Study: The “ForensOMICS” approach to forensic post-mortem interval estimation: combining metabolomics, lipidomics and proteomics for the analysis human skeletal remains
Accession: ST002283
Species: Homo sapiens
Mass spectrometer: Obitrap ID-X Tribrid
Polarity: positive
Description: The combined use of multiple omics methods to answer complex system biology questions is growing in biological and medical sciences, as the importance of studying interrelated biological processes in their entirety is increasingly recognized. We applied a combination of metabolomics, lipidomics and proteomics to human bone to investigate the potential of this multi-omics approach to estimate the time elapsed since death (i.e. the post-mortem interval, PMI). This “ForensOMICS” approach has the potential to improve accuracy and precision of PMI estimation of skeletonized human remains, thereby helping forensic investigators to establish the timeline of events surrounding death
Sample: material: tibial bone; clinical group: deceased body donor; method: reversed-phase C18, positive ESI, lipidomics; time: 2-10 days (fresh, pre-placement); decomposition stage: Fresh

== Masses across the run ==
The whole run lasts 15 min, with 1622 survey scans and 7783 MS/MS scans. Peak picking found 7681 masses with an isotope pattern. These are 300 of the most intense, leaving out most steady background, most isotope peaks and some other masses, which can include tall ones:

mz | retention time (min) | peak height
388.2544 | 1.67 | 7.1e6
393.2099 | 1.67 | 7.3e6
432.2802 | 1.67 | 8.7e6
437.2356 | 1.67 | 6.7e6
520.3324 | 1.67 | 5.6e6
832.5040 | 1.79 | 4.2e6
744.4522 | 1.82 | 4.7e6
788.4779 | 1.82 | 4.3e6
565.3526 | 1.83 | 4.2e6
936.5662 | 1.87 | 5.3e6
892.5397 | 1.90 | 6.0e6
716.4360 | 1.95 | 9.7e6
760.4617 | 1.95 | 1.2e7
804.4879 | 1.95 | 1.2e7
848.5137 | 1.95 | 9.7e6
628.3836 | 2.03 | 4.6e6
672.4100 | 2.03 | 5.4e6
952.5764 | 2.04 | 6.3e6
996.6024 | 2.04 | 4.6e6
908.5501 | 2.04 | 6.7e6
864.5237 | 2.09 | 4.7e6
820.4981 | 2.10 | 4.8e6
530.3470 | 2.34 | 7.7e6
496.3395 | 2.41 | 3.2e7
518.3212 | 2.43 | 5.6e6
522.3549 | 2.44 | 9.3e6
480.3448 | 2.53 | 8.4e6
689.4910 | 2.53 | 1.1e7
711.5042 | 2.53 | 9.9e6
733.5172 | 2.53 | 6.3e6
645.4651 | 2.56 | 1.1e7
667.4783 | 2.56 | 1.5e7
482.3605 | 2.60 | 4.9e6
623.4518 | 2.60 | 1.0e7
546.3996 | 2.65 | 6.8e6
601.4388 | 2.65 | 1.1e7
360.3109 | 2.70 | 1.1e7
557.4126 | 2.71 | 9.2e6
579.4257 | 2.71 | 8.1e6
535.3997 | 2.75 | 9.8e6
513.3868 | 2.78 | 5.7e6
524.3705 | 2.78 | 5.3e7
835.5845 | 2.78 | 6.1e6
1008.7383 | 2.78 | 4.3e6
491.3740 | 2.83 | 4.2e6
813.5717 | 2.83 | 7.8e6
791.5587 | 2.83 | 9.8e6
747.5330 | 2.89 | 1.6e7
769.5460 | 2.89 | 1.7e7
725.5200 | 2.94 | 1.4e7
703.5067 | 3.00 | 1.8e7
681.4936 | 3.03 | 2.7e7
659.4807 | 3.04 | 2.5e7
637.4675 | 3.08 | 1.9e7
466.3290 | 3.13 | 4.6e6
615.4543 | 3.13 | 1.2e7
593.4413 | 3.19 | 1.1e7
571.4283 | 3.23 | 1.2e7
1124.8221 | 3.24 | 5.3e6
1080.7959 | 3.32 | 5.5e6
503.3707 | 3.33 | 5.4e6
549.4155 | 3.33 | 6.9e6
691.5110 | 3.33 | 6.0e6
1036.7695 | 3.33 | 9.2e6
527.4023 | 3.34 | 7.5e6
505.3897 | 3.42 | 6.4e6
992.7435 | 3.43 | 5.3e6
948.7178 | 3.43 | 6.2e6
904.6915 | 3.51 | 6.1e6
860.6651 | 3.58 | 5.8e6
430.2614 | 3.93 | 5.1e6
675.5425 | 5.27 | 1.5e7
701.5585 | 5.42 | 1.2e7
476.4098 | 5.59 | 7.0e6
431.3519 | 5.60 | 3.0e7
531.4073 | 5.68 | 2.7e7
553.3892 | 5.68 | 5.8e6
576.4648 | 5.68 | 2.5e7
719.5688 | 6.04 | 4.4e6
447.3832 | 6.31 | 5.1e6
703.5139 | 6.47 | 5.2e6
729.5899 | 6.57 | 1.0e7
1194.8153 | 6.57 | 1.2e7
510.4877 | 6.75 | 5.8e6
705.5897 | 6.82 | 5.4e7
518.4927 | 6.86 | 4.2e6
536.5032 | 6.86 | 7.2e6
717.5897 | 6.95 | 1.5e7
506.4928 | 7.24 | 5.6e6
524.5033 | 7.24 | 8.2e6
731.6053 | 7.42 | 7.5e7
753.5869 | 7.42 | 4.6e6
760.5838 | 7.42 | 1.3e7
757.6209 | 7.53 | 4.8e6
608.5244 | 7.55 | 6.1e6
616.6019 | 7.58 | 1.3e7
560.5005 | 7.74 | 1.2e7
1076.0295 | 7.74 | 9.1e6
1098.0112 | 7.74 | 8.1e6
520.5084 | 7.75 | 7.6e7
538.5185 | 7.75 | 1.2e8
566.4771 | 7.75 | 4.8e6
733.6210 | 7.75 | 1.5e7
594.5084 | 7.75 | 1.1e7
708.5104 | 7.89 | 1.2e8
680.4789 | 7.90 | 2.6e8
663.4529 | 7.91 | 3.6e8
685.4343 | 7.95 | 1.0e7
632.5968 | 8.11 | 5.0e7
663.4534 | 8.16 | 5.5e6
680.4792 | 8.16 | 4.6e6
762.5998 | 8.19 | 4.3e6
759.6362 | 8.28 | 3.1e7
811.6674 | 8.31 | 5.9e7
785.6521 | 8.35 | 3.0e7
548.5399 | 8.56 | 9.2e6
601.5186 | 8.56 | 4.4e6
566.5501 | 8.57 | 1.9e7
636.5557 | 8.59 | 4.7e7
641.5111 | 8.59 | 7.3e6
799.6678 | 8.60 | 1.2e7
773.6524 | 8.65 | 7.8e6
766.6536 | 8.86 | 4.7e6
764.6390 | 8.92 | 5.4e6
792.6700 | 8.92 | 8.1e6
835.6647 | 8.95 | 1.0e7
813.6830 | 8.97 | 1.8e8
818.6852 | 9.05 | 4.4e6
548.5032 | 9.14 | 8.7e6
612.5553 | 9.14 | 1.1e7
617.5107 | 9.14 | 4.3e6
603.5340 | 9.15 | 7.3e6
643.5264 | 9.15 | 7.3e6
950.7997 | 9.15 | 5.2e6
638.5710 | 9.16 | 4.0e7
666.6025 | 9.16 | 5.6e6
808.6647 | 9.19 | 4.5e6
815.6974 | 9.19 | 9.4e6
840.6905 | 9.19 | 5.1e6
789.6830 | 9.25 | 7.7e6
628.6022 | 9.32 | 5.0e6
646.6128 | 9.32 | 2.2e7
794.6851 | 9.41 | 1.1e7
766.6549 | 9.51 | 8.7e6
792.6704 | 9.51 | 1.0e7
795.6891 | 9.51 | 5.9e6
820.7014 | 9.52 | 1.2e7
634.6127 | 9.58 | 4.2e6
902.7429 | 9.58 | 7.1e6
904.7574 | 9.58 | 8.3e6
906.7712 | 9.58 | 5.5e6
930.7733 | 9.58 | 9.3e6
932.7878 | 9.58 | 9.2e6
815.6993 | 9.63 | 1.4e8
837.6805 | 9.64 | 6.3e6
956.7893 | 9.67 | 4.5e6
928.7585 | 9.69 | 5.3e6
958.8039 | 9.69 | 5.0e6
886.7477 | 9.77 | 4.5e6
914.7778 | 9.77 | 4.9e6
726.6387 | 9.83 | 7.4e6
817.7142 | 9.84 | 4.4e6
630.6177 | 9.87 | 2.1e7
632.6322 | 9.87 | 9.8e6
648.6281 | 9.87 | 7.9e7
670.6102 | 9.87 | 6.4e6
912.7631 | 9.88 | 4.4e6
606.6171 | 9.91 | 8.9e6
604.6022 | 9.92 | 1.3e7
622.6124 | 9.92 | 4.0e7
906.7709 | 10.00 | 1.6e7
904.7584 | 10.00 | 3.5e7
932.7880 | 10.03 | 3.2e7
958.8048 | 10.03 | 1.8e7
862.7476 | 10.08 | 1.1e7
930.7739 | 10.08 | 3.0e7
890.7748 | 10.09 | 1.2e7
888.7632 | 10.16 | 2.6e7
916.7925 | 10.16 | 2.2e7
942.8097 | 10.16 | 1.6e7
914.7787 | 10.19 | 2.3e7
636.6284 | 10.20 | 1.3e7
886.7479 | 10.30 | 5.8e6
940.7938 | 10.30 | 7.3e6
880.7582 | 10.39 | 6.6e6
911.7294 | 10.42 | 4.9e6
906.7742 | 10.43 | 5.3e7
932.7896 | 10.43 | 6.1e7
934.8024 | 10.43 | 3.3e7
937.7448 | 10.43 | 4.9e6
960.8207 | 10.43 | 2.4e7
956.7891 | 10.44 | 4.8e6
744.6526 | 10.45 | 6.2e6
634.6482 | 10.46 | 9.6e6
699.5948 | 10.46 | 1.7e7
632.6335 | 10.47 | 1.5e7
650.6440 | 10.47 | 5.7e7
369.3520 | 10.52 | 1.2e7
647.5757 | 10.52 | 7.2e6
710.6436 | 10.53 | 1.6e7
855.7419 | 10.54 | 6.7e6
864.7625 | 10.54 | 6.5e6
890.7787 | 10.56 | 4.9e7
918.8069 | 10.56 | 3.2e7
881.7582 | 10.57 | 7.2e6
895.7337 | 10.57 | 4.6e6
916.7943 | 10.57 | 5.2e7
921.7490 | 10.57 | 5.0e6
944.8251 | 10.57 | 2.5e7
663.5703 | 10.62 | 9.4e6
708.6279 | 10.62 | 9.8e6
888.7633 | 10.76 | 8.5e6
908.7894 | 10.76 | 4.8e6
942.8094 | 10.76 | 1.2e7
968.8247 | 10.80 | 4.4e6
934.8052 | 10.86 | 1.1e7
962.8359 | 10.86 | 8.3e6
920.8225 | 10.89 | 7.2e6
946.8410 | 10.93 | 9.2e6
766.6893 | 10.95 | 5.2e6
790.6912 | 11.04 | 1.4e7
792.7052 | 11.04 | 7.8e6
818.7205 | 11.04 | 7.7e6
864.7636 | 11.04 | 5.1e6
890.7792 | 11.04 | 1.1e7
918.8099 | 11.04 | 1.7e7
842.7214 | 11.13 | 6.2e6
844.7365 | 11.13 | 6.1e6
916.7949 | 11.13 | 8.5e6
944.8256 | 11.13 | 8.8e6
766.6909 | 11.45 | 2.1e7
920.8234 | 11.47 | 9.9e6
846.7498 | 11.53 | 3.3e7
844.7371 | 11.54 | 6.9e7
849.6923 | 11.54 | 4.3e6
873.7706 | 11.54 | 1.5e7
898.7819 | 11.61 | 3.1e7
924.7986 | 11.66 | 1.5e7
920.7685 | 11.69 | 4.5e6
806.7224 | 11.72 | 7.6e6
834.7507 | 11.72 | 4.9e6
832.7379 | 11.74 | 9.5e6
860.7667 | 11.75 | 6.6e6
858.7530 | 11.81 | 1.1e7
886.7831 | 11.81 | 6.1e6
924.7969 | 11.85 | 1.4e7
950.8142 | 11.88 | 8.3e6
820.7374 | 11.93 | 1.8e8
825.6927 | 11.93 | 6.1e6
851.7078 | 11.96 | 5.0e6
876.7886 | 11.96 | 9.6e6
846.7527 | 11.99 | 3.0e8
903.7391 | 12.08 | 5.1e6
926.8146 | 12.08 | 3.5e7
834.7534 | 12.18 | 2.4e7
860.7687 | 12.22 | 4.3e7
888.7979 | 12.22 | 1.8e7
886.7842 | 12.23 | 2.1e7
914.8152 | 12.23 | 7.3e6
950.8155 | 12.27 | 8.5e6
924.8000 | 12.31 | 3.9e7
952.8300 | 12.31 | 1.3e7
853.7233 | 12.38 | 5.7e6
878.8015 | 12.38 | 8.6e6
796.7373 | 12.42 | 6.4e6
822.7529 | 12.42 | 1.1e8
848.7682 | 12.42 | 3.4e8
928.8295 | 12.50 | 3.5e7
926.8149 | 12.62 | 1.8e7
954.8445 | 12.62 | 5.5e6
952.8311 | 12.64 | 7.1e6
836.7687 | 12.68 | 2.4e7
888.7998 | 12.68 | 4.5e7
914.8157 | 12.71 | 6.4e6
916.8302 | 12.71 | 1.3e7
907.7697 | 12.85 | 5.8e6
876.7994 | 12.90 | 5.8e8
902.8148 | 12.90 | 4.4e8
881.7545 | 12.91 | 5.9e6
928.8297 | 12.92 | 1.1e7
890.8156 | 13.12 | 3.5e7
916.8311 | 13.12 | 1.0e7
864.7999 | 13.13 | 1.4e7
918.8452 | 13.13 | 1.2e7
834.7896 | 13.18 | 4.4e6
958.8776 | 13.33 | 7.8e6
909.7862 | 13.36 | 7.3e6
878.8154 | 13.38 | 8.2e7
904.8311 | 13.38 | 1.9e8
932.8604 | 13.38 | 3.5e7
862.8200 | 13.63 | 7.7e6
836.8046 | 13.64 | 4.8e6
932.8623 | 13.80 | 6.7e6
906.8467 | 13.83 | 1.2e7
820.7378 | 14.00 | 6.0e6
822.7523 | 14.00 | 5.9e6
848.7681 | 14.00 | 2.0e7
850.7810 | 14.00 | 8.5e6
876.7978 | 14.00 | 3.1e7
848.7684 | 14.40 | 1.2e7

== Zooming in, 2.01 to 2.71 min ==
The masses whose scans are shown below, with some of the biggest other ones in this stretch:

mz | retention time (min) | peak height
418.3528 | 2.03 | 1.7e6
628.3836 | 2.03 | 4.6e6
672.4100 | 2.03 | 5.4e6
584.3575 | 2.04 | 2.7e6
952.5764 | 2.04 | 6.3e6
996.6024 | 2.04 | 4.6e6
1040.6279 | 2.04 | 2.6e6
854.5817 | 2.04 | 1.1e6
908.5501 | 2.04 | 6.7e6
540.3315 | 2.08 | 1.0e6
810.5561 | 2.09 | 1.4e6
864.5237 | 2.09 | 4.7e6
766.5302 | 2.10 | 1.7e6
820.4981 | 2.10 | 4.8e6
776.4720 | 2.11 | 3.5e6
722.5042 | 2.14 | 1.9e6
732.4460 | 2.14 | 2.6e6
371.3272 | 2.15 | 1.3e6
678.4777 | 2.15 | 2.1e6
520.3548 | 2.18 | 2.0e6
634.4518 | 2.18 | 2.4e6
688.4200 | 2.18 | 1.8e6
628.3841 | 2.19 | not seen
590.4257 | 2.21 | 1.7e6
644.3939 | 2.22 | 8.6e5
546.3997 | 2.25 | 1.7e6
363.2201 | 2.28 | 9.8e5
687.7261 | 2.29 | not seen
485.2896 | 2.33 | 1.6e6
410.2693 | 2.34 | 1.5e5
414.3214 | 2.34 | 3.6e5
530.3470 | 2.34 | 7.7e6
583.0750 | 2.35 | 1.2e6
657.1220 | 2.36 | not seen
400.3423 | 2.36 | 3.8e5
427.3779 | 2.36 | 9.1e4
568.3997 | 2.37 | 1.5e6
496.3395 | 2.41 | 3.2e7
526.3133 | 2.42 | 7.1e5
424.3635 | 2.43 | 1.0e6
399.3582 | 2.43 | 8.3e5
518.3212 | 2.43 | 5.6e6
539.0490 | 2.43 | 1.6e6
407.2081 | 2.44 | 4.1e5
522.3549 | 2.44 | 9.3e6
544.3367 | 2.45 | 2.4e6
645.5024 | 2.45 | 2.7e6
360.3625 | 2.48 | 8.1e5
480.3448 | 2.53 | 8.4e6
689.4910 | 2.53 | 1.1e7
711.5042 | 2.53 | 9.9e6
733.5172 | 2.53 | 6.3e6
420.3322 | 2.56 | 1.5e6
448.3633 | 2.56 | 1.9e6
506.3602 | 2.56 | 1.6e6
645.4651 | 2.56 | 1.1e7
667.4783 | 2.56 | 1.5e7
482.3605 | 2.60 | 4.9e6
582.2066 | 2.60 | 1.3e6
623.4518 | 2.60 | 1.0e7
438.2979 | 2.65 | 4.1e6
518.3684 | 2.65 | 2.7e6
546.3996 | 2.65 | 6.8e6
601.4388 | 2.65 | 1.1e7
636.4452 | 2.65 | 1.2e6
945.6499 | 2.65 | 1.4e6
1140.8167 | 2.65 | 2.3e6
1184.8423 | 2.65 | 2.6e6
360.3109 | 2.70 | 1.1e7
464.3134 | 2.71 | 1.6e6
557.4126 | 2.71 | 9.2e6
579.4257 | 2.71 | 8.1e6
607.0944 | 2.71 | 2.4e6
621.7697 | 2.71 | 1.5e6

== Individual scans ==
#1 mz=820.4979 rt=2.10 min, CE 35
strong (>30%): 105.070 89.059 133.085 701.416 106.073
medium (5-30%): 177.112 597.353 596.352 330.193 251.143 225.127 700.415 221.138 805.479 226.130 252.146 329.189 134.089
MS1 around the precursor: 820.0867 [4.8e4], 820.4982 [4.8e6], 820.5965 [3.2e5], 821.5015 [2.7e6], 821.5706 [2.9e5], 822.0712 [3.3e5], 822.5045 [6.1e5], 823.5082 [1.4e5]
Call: Low-mass fragments fit 105.070 C8H9+, 89.059 C4H9O2+. Commonly read as 89.059 (polyethylene glycol unit), though other structures fit.

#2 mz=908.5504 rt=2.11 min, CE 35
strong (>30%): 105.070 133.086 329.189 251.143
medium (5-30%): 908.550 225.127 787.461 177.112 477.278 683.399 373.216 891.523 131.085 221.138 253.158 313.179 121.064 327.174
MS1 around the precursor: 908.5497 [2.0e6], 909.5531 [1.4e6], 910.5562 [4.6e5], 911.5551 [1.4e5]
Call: Precursor loses NH3 to 891.523. Low-mass fragments fit 131.085 C10H11+, 121.064 C8H9O+, 105.070 C8H9+.

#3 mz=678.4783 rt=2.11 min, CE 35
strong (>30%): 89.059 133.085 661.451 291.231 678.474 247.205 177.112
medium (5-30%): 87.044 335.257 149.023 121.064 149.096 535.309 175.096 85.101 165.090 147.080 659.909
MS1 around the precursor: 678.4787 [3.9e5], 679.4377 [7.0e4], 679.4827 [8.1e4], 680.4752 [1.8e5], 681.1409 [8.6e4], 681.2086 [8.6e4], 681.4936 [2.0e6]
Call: [M+NH4]+ of C35H64O11; a weak lead is CCCCCCCCCc1ccc(OCCOCCOCCOCCOCCOCCOCCOCCOCCOCCO)cc1 or something close to it.
Peak assignments: 678.474 C35H68NO11+ precursor; 661.451 C35H65O11+ loss of NH3; 535.309 C26H47O11+; 335.257 C21H35O3+; 291.231 C19H31O2+; 247.205 C17H27O+; 177.112 C8H17O4+; 175.096 C8H15O4+; 165.090 C10H13O2+; 149.096 C10H13O+; 149.023 C8H5O3+; 147.080 C10H11O+; 121.064 C8H9O+; 89.059 C4H9O2+; 87.044 C4H7O2+; 85.101 C6H13+
Ranked candidates for C35H64O11 [M+NH4]+: CCCCCCCCCc1ccc(OCCOCCOCCOCCOCCOCCOCCOCCOCCOCCO)cc1 17%; CCCCCCC(C)(C)c1ccc(OCCOCCOCCOCCOCCOCCOCCOCCOCCOCCO)cc1 14%; CC(C)CC(C)CC(C)c1ccc(OCCOCCOCCOCCOCCOCCOCCOCCOCCOCCO)cc1 6%; other 63%

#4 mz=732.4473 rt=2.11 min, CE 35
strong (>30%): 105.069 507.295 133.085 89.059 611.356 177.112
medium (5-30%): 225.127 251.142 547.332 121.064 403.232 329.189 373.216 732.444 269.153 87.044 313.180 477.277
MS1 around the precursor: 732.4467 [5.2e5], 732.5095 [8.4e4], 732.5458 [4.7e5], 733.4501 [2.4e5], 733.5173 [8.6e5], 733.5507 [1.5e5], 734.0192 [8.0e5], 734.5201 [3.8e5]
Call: Low-mass fragments fit 121.064 C8H9O+, 105.069 C8H9+, 89.059 C4H9O2+, 87.044 C4H7O2+. Commonly read as 89.059 (polyethylene glycol unit), though other structures fit. The spectrum may be mixed.

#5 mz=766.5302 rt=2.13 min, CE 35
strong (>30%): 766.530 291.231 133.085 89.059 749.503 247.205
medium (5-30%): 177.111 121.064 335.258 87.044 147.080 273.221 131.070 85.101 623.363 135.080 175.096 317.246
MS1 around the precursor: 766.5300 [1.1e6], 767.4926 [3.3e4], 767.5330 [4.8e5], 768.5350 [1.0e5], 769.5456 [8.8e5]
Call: Ion formula probably C39H76NO13+.
Peak assignments: 766.530 C39H76NO13+ precursor; 749.503 C39H73O13+ loss of NH3; 623.363 C30H55O13+; 335.258 C21H35O3+; 317.246 C21H33O2+; 291.231 C19H31O2+; 273.221 C19H29O+; 247.205 C17H27O+; 177.111 C8H17O4+; 175.096 C8H15O4+; 147.080 C10H11O+; 135.080 C9H11O+; 131.070 C6H11O3+; 121.064 C8H9O+; 89.059 C4H9O2+; 87.044 C4H7O2+; 85.101 C6H13+
Ranked candidates for C39H72O13 [M+NH4]+: CCCCCCCCCc1ccc(OCCOCCOCCOCCOCCOCCOCCOCCOCCOCCOCCOCCO)cc1 48%; other 52%

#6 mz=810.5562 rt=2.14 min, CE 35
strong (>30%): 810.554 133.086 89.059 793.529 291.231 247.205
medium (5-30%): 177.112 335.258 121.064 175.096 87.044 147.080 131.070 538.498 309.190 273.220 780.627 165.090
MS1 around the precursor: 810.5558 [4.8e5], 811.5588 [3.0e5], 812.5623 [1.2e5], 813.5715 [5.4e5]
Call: Tentatively CCCCCCCCCc1ccc(OCCOCCOCCOCCOCCOCCOCCOCCOCCOCCOCCOCCOCCO)cc1 (C41H76O14, [M+NH4]+). Likely class: Phenol ethers.
Peak assignments: 810.554 C41H80NO14+ precursor; 793.529 C41H77O14+ loss of NH3; 335.258 C21H35O3+; 309.190 C14H29O7+; 291.231 C19H31O2+; 273.220 C19H29O+; 247.205 C17H27O+; 177.112 C8H17O4+; 175.096 C8H15O4+; 165.090 C10H13O2+; 147.080 C10H11O+; 131.070 C6H11O3+; 121.064 C8H9O+; 89.059 C4H9O2+; 87.044 C4H7O2+
Ranked candidates for C41H76O14 [M+NH4]+: CCCCCCCCCc1ccc(OCCOCCOCCOCCOCCOCCOCCOCCOCCOCCOCCOCCOCCO)cc1 54%; other 46%

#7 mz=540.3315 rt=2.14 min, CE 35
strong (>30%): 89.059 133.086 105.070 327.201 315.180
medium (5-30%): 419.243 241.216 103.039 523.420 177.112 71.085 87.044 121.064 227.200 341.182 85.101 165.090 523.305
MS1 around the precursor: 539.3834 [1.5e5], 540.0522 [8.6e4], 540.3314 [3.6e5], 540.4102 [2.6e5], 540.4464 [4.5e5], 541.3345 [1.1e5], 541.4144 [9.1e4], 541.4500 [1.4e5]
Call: Candidate ion formulas, none certain: C27H51NNaO6S+, score 0.09. Low-mass fragments fit 121.064 C8H9O+, 105.070 C8H9+, 103.039 C4H7O3+, 89.059 C4H9O2+, 87.044 C4H7O2+, 85.101 C6H13+, 71.085 C5H11+. Commonly read as 89.059 (polyethylene glycol unit), though other structures fit. The spectrum may be mixed.

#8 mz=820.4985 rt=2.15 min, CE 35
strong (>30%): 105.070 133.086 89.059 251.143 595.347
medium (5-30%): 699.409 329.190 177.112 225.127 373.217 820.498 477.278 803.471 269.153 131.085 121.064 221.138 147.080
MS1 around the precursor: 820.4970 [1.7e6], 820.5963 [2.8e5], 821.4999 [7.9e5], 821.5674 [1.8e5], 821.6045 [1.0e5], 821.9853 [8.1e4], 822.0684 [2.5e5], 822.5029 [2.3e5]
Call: Precursor loses NH3 to 803.471. Low-mass fragments fit 131.085 C10H11+, 121.064 C8H9O+, 105.070 C8H9+, 89.059 C4H9O2+. Commonly read as 89.059 (polyethylene glycol unit), though other structures fit.

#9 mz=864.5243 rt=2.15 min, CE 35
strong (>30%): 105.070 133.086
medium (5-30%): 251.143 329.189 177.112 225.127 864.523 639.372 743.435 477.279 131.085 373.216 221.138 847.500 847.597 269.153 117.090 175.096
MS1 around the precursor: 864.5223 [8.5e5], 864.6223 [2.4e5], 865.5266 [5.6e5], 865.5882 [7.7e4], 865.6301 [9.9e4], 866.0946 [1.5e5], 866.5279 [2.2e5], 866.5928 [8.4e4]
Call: Low-mass fragments fit 131.085 C10H11+, 117.090 C6H13O2+, 105.070 C8H9+.

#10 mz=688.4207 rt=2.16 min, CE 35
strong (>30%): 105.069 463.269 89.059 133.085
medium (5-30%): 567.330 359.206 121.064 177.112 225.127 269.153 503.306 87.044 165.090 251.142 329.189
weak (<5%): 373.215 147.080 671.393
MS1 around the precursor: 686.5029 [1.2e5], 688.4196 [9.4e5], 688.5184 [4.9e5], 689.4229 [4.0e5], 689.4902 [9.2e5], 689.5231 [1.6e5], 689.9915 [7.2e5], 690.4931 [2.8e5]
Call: Low-mass fragments fit 121.064 C8H9O+, 105.069 C8H9+, 89.059 C4H9O2+, 87.044 C4H7O2+. Commonly read as 89.059 (polyethylene glycol unit), though other structures fit.

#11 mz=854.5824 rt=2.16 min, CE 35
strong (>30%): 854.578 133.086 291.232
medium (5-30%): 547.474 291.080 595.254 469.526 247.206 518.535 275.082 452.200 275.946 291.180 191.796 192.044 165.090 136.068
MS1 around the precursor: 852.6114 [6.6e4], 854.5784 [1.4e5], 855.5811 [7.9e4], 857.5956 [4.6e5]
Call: Ion formula probably C43H84NO15+. A better scan would help confirm this.

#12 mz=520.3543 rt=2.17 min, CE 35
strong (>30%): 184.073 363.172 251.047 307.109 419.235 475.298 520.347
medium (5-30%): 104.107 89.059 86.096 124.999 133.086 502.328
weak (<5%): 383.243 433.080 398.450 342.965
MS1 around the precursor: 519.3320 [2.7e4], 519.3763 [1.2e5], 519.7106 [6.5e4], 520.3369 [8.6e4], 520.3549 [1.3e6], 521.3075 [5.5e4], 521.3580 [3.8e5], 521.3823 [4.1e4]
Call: Ion formula probably C30H51NO4P+.
Peak assignments: 419.235 C24H36O4P+; 363.172 C20H28O4P+; 307.109 C16H20O4P+; 251.047 C12H12O4P+; 184.073 C5H15NO4P+; 124.999 C2H6O4P+

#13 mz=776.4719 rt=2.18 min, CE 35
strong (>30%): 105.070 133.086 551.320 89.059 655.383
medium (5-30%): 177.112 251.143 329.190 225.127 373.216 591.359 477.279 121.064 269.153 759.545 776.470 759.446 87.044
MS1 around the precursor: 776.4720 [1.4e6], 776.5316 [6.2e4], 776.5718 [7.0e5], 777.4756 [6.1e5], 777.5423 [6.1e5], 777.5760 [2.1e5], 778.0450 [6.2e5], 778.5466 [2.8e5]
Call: Low-mass fragments fit 121.064 C8H9O+, 105.070 C8H9+, 89.059 C4H9O2+, 87.044 C4H7O2+. Commonly read as 89.059 (polyethylene glycol unit), though other structures fit.

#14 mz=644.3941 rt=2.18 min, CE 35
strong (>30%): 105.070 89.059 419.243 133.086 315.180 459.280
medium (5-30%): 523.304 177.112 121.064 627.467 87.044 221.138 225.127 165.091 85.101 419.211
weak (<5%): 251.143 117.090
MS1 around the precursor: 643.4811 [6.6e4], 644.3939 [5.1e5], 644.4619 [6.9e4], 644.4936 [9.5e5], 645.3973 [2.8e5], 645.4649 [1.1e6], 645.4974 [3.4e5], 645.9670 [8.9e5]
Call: Low-mass fragments fit 165.091 C10H13O2+, 121.064 C8H9O+, 105.070 C8H9+, 89.059 C4H9O2+, 87.044 C4H7O2+, 85.101 C6H13+. Commonly read as 89.059 (polyethylene glycol unit), though other structures fit. The spectrum may be mixed.

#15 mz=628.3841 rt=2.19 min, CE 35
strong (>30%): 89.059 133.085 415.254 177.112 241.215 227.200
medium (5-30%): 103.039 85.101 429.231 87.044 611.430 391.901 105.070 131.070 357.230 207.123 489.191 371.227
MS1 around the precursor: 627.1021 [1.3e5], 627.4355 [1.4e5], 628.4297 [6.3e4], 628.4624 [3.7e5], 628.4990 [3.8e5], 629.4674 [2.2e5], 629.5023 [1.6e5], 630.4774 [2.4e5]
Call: Ion formula probably C36H54NO8+. A better scan would help confirm this.
Peak assignments: 415.254 C21H37NO7+•; 241.215 C15H29O2+; 227.200 C14H27O2+; 207.123 C9H19O5+; 131.070 C6H11O3+; 105.070 C8H9+; 103.039 C4H7O3+; 87.044 C4H7O2+; 85.101 C6H13+

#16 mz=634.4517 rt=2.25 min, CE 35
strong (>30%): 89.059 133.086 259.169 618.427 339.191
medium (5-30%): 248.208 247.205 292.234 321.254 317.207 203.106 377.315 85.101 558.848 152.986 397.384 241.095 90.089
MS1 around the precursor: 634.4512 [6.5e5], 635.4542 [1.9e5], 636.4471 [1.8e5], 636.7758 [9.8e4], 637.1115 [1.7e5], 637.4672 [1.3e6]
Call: Ion formula C33H64NO10+; adduct and structure open. A better scan would help confirm this.

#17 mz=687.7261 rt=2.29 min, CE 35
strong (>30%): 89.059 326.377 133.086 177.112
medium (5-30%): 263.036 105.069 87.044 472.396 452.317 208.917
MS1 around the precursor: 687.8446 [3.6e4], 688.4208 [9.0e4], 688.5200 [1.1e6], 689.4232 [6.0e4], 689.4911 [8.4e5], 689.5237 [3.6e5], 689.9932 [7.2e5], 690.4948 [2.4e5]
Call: Low-mass fragments fit 105.069 C8H9+, 89.059 C4H9O2+, 87.044 C4H7O2+. Commonly read as 89.059 (polyethylene glycol unit), though other structures fit.

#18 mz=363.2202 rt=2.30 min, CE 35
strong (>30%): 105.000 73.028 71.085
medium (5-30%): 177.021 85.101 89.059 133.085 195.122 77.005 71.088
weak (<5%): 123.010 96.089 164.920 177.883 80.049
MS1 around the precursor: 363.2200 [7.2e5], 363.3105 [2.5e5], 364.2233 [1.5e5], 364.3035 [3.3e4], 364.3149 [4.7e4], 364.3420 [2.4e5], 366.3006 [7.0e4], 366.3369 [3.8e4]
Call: Candidate ion formulas, none certain: C18H35O5S+, score 0.10. Low-mass fragments fit 89.059 C4H9O2+, 85.101 C6H13+, 73.028 C3H5O2+, 71.085 C5H11+. Commonly read as 89.059 (polyethylene glycol unit), though other structures fit.

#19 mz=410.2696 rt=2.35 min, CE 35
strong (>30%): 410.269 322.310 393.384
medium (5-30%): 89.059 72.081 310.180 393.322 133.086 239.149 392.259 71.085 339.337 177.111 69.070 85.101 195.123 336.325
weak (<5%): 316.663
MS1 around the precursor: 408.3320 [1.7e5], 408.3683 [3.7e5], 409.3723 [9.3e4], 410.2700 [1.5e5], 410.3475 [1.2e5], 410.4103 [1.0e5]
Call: Low-mass fragments fit 89.059 C4H9O2+, 85.101 C6H13+, 72.081 C4H10N+, 71.085 C5H11+, 69.070 C5H9+. Commonly read as 89.059 (polyethylene glycol unit), though other structures fit. The spectrum may be mixed.

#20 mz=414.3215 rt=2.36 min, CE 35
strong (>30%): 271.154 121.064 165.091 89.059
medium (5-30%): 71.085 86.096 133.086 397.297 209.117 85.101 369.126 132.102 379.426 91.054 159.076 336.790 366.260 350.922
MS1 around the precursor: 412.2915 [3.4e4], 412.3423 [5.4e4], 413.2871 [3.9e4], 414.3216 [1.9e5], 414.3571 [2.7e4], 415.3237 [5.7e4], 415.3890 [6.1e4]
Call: Ion C23H44NO5+, likely [M+NH4]+ of C23H40O5; structure open.
Peak assignments: 271.154 C14H23O5+; 209.117 C12H17O3+; 165.091 C10H13O2+; 121.064 C8H9O+; 91.054 C7H7+; 85.101 C6H13+; 71.085 C5H11+

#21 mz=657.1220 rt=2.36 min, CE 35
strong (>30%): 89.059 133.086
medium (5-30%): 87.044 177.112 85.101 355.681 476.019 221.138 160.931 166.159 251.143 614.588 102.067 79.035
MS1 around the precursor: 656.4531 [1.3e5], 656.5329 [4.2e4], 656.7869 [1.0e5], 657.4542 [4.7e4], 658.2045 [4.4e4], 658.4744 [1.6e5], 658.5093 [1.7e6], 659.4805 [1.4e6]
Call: Low-mass fragments fit 166.159 C11H20N+, 89.059 C4H9O2+, 87.044 C4H7O2+, 85.101 C6H13+. Commonly read as 89.059 (polyethylene glycol unit), though other structures fit.

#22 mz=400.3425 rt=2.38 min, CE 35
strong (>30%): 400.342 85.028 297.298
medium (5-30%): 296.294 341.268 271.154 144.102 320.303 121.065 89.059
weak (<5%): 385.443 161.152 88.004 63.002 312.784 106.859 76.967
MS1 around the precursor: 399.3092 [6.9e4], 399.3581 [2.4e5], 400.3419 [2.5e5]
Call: Ion formula C23H46NO4+; adduct and structure open. Likely class: Fatty Acyls.
Peak assignments: 400.342 C23H46NO4+ precursor; 341.268 C20H37O4+ loss of C3H9N; 296.294 C19H38NO+; 161.152 C9H21O2+; 144.102 C7H14NO2+; 121.065 C8H9O+; 85.028 C4H5O2+

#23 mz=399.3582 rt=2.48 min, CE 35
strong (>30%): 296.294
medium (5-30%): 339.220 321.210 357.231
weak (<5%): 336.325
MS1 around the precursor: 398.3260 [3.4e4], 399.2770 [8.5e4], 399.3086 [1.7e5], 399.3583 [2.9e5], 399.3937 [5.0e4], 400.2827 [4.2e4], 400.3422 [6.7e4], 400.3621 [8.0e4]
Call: Likely pendecamaine, CCCCCCCCCCCCCCCC(=O)NCCC[N+](C)(C)CC(=O)[O-] or a close isomer (C23H46N2O3, [M+H]+). Likely class: Carboxylic acids and derivatives. A better scan would help confirm this. The spectrum may be mixed.
Peak assignments: 296.294 C19H38NO+

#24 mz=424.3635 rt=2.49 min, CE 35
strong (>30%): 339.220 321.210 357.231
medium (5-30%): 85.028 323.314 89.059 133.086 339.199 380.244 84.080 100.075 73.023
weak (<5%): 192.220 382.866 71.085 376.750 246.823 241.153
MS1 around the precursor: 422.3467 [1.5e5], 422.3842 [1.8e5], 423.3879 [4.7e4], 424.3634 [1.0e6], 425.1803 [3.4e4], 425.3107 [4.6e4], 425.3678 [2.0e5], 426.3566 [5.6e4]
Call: Ion formula probably C22H50NO6+. A better scan would help confirm this. Much of the strong signal is not assigned to this ion.

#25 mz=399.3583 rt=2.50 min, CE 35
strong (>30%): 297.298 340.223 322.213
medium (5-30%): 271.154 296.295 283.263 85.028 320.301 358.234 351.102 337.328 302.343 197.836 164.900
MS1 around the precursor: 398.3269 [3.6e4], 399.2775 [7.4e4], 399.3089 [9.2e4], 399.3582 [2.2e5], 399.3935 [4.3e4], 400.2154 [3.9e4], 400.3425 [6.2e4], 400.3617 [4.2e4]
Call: Ion formula probably C23H47N2O3+. Much of the strong signal is not assigned to this ion.

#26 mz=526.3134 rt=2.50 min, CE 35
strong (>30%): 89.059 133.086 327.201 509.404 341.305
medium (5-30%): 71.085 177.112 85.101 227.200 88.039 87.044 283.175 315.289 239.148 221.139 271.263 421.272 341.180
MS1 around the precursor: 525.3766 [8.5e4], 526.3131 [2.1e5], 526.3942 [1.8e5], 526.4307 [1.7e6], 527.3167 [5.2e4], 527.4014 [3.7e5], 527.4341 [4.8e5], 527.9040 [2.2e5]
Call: Ion formula probably C24H49NO9P+. Likely class: Glycerophospholipids. The spectrum may be mixed.
Peak assignments: 341.305 C21H41O3+; 315.289 C19H39O3+; 271.263 C17H35O2+; 239.148 C10H23O6+; 227.200 C14H27O2+; 221.139 C10H21O5+; 177.112 C8H17O4+; 89.059 C4H9O2+; 88.039 C3H6NO2+; 87.044 C4H7O2+; 85.101 C6H13+; 71.085 C5H11+

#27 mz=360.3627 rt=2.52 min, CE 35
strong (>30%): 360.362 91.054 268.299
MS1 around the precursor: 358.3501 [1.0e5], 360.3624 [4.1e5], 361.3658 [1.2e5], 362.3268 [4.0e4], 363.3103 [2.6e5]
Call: Likely Cetalkonium, CCCCCCCCCCCCCCCC[N+](C)(C)Cc1ccccc1 or a close isomer (C25H46N, [M]+). Likely class: Benzene and substituted derivatives.
Peak assignments: 360.362 C25H46N+ precursor; 268.299 C18H38N+ loss of C7H8; 91.054 C7H7+
Ranked candidates for C25H46N [M]+: Cetalkonium, CCCCCCCCCCCCCCCC[N+](C)(C)Cc1ccccc1 29%; other 71%

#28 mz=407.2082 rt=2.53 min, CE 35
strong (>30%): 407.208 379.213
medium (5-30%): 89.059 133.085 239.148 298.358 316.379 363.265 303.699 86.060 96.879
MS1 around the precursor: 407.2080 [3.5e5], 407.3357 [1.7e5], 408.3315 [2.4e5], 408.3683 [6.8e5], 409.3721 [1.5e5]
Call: Precursor loses CO to 379.213. Low-mass fragments fit 89.059 C4H9O2+, 86.060 C4H8NO+. Commonly read as 89.059 (polyethylene glycol unit), though other structures fit.

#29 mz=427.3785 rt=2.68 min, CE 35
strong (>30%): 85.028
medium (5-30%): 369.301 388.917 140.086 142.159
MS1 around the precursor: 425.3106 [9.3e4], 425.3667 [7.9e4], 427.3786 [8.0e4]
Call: Ion formula probably C26H51O4+. A better scan would help confirm this.
Peak assignments: 85.028 C4H5O2+
Ranked candidates for C26H50O4 [M+H]+: Dioctyl sebacate, CCCCCCCCOC(=O)CCCCCCCCC(=O)OCCCCCCCC 12%; 2-(2-hydroxyethoxy)ethyl (Z)-docos-13-enoate, CCCCCCCCC=CCCCCCCCCCCCC(=O)OCCOCCO 3%; other 85%

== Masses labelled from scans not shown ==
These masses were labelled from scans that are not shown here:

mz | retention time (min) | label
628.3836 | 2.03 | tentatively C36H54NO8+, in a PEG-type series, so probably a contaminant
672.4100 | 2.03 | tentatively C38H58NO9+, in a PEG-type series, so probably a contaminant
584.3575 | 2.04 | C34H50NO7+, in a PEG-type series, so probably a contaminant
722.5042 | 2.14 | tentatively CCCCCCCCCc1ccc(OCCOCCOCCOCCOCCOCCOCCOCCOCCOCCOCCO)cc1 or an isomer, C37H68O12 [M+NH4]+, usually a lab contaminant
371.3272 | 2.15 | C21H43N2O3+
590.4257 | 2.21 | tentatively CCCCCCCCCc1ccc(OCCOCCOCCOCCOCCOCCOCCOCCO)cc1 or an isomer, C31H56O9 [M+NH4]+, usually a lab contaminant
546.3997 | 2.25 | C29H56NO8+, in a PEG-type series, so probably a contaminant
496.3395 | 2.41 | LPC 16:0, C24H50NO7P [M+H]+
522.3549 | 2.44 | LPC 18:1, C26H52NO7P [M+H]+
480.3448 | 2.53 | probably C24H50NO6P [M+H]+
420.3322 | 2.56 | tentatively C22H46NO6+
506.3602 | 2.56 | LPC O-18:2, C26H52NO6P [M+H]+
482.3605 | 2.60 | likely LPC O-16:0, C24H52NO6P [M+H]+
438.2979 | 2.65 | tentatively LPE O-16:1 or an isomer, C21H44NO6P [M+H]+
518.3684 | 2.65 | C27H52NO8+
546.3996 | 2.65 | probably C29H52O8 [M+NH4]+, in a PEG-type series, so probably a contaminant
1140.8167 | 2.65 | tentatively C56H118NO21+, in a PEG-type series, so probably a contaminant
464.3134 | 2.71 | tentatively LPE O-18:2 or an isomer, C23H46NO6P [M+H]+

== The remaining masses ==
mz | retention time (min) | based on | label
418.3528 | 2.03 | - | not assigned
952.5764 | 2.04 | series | likely an ethoxylated polymer, one of a series with steps of C2H4O
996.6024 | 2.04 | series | likely an ethoxylated polymer, one of a series with steps of C2H4O
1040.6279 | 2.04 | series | likely an ethoxylated polymer, one of a series with steps of C2H4O
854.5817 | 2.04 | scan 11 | tentatively C43H84NO15+, in a PEG-type series, so probably a contaminant
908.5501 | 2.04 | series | likely an ethoxylated polymer, one of a series with steps of C2H4O
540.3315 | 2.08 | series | likely an ethoxylated polymer, one of a series with steps of C2H4O
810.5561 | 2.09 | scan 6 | tentatively CCCCCCCCCc1ccc(OCCOCCOCCOCCOCCOCCOCCOCCOCCOCCOCCOCCOCCO)cc1, C41H76O14 [M+NH4]+, usually a lab contaminant
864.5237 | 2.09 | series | likely an ethoxylated polymer, one of a series with steps of C2H4O
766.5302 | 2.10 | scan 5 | tentatively C39H76NO13+, in a PEG-type series, so probably a contaminant
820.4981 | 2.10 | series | likely an ethoxylated polymer, one of a series with steps of C2H4O
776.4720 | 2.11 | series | likely an ethoxylated polymer, one of a series with steps of C2H4O
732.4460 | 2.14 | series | likely an ethoxylated polymer, one of a series with steps of C2H4O
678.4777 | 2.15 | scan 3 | tentatively CCCCCCCCCc1ccc(OCCOCCOCCOCCOCCOCCOCCOCCOCCOCCO)cc1 or an isomer, C35H64O11 [M+NH4]+, usually a lab contaminant
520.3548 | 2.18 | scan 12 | tentatively C30H51NO4P+
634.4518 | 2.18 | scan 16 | probably C33H64NO10+, in a PEG-type series, so probably a contaminant
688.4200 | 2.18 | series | likely an ethoxylated polymer, one of a series with steps of C2H4O
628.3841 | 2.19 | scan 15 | tentatively C36H54NO8+ (not in the survey scan, so doubtful)
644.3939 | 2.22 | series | likely an ethoxylated polymer, one of a series with steps of C2H4O
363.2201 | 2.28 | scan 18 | not assigned
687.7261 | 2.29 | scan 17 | not assigned
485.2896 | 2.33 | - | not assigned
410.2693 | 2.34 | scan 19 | not assigned
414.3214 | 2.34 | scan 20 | probably C23H40O5 [M+NH4]+
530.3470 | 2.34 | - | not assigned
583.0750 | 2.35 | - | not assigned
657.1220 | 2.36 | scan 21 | not assigned
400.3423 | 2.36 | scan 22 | C23H46NO4+
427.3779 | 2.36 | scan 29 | tentatively C26H51O4+
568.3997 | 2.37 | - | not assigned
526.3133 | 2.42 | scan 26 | tentatively C24H49NO9P+ (the spectrum may be mixed)
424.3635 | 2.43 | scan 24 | tentatively C22H50NO6+ (the spectrum may be mixed)
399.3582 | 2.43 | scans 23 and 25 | likely pendecamaine or an isomer, C23H46N2O3 [M+H]+ (the spectrum may be mixed), usually a lab contaminant
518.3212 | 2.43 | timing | probably [M+Na]+ of the molecule that gives 496.3395 (LPC 16:0)
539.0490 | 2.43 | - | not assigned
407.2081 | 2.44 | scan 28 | not assigned
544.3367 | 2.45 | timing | probably [M+Na]+ of the molecule that gives 522.3549 (LPC 18:1)
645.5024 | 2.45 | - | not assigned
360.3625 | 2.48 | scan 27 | likely Cetalkonium or an isomer, C25H46N [M]+, usually a lab contaminant
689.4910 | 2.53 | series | likely an ethoxylated polymer, one of a series with steps of C2H4O
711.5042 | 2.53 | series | likely an ethoxylated polymer, one of a series with steps of C2H4O
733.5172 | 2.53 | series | likely an ethoxylated polymer, one of a series with steps of C2H4O
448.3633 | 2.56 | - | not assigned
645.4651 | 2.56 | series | likely an ethoxylated polymer, one of a series with steps of C2H4O
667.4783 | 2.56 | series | likely an ethoxylated polymer, one of a series with steps of C2H4O
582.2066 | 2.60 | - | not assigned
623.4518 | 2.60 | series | likely an ethoxylated polymer, one of a series with steps of C2H4O
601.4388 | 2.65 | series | likely an ethoxylated polymer, one of a series with steps of C2H4O
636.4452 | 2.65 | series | likely an ethoxylated polymer, one of a series with steps of C2H4O
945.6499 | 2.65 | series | likely an ethoxylated polymer, one of a series with steps of C2H4O
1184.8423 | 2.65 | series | likely an ethoxylated polymer, one of a series with steps of C2H4O
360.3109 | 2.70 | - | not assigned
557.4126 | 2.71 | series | likely an ethoxylated polymer, one of a series with steps of C2H4O
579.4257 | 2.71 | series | likely an ethoxylated polymer, one of a series with steps of C2H4O
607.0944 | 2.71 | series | likely an ethoxylated polymer, one of a series with steps of C2H4O
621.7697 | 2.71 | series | likely an ethoxylated polymer, one of a series with steps of C2H4O

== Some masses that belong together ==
- At 2.41 min, 2 masses probably come from one molecule, LPC 16:0 (C24H50NO7P): 496.3395 [M+H]+ and 518.3212 [M+Na]+.
- At 2.44 min, 2 masses probably come from one molecule, LPC 18:1 (C26H52NO7P): 522.3549 [M+H]+ and 544.3367 [M+Na]+.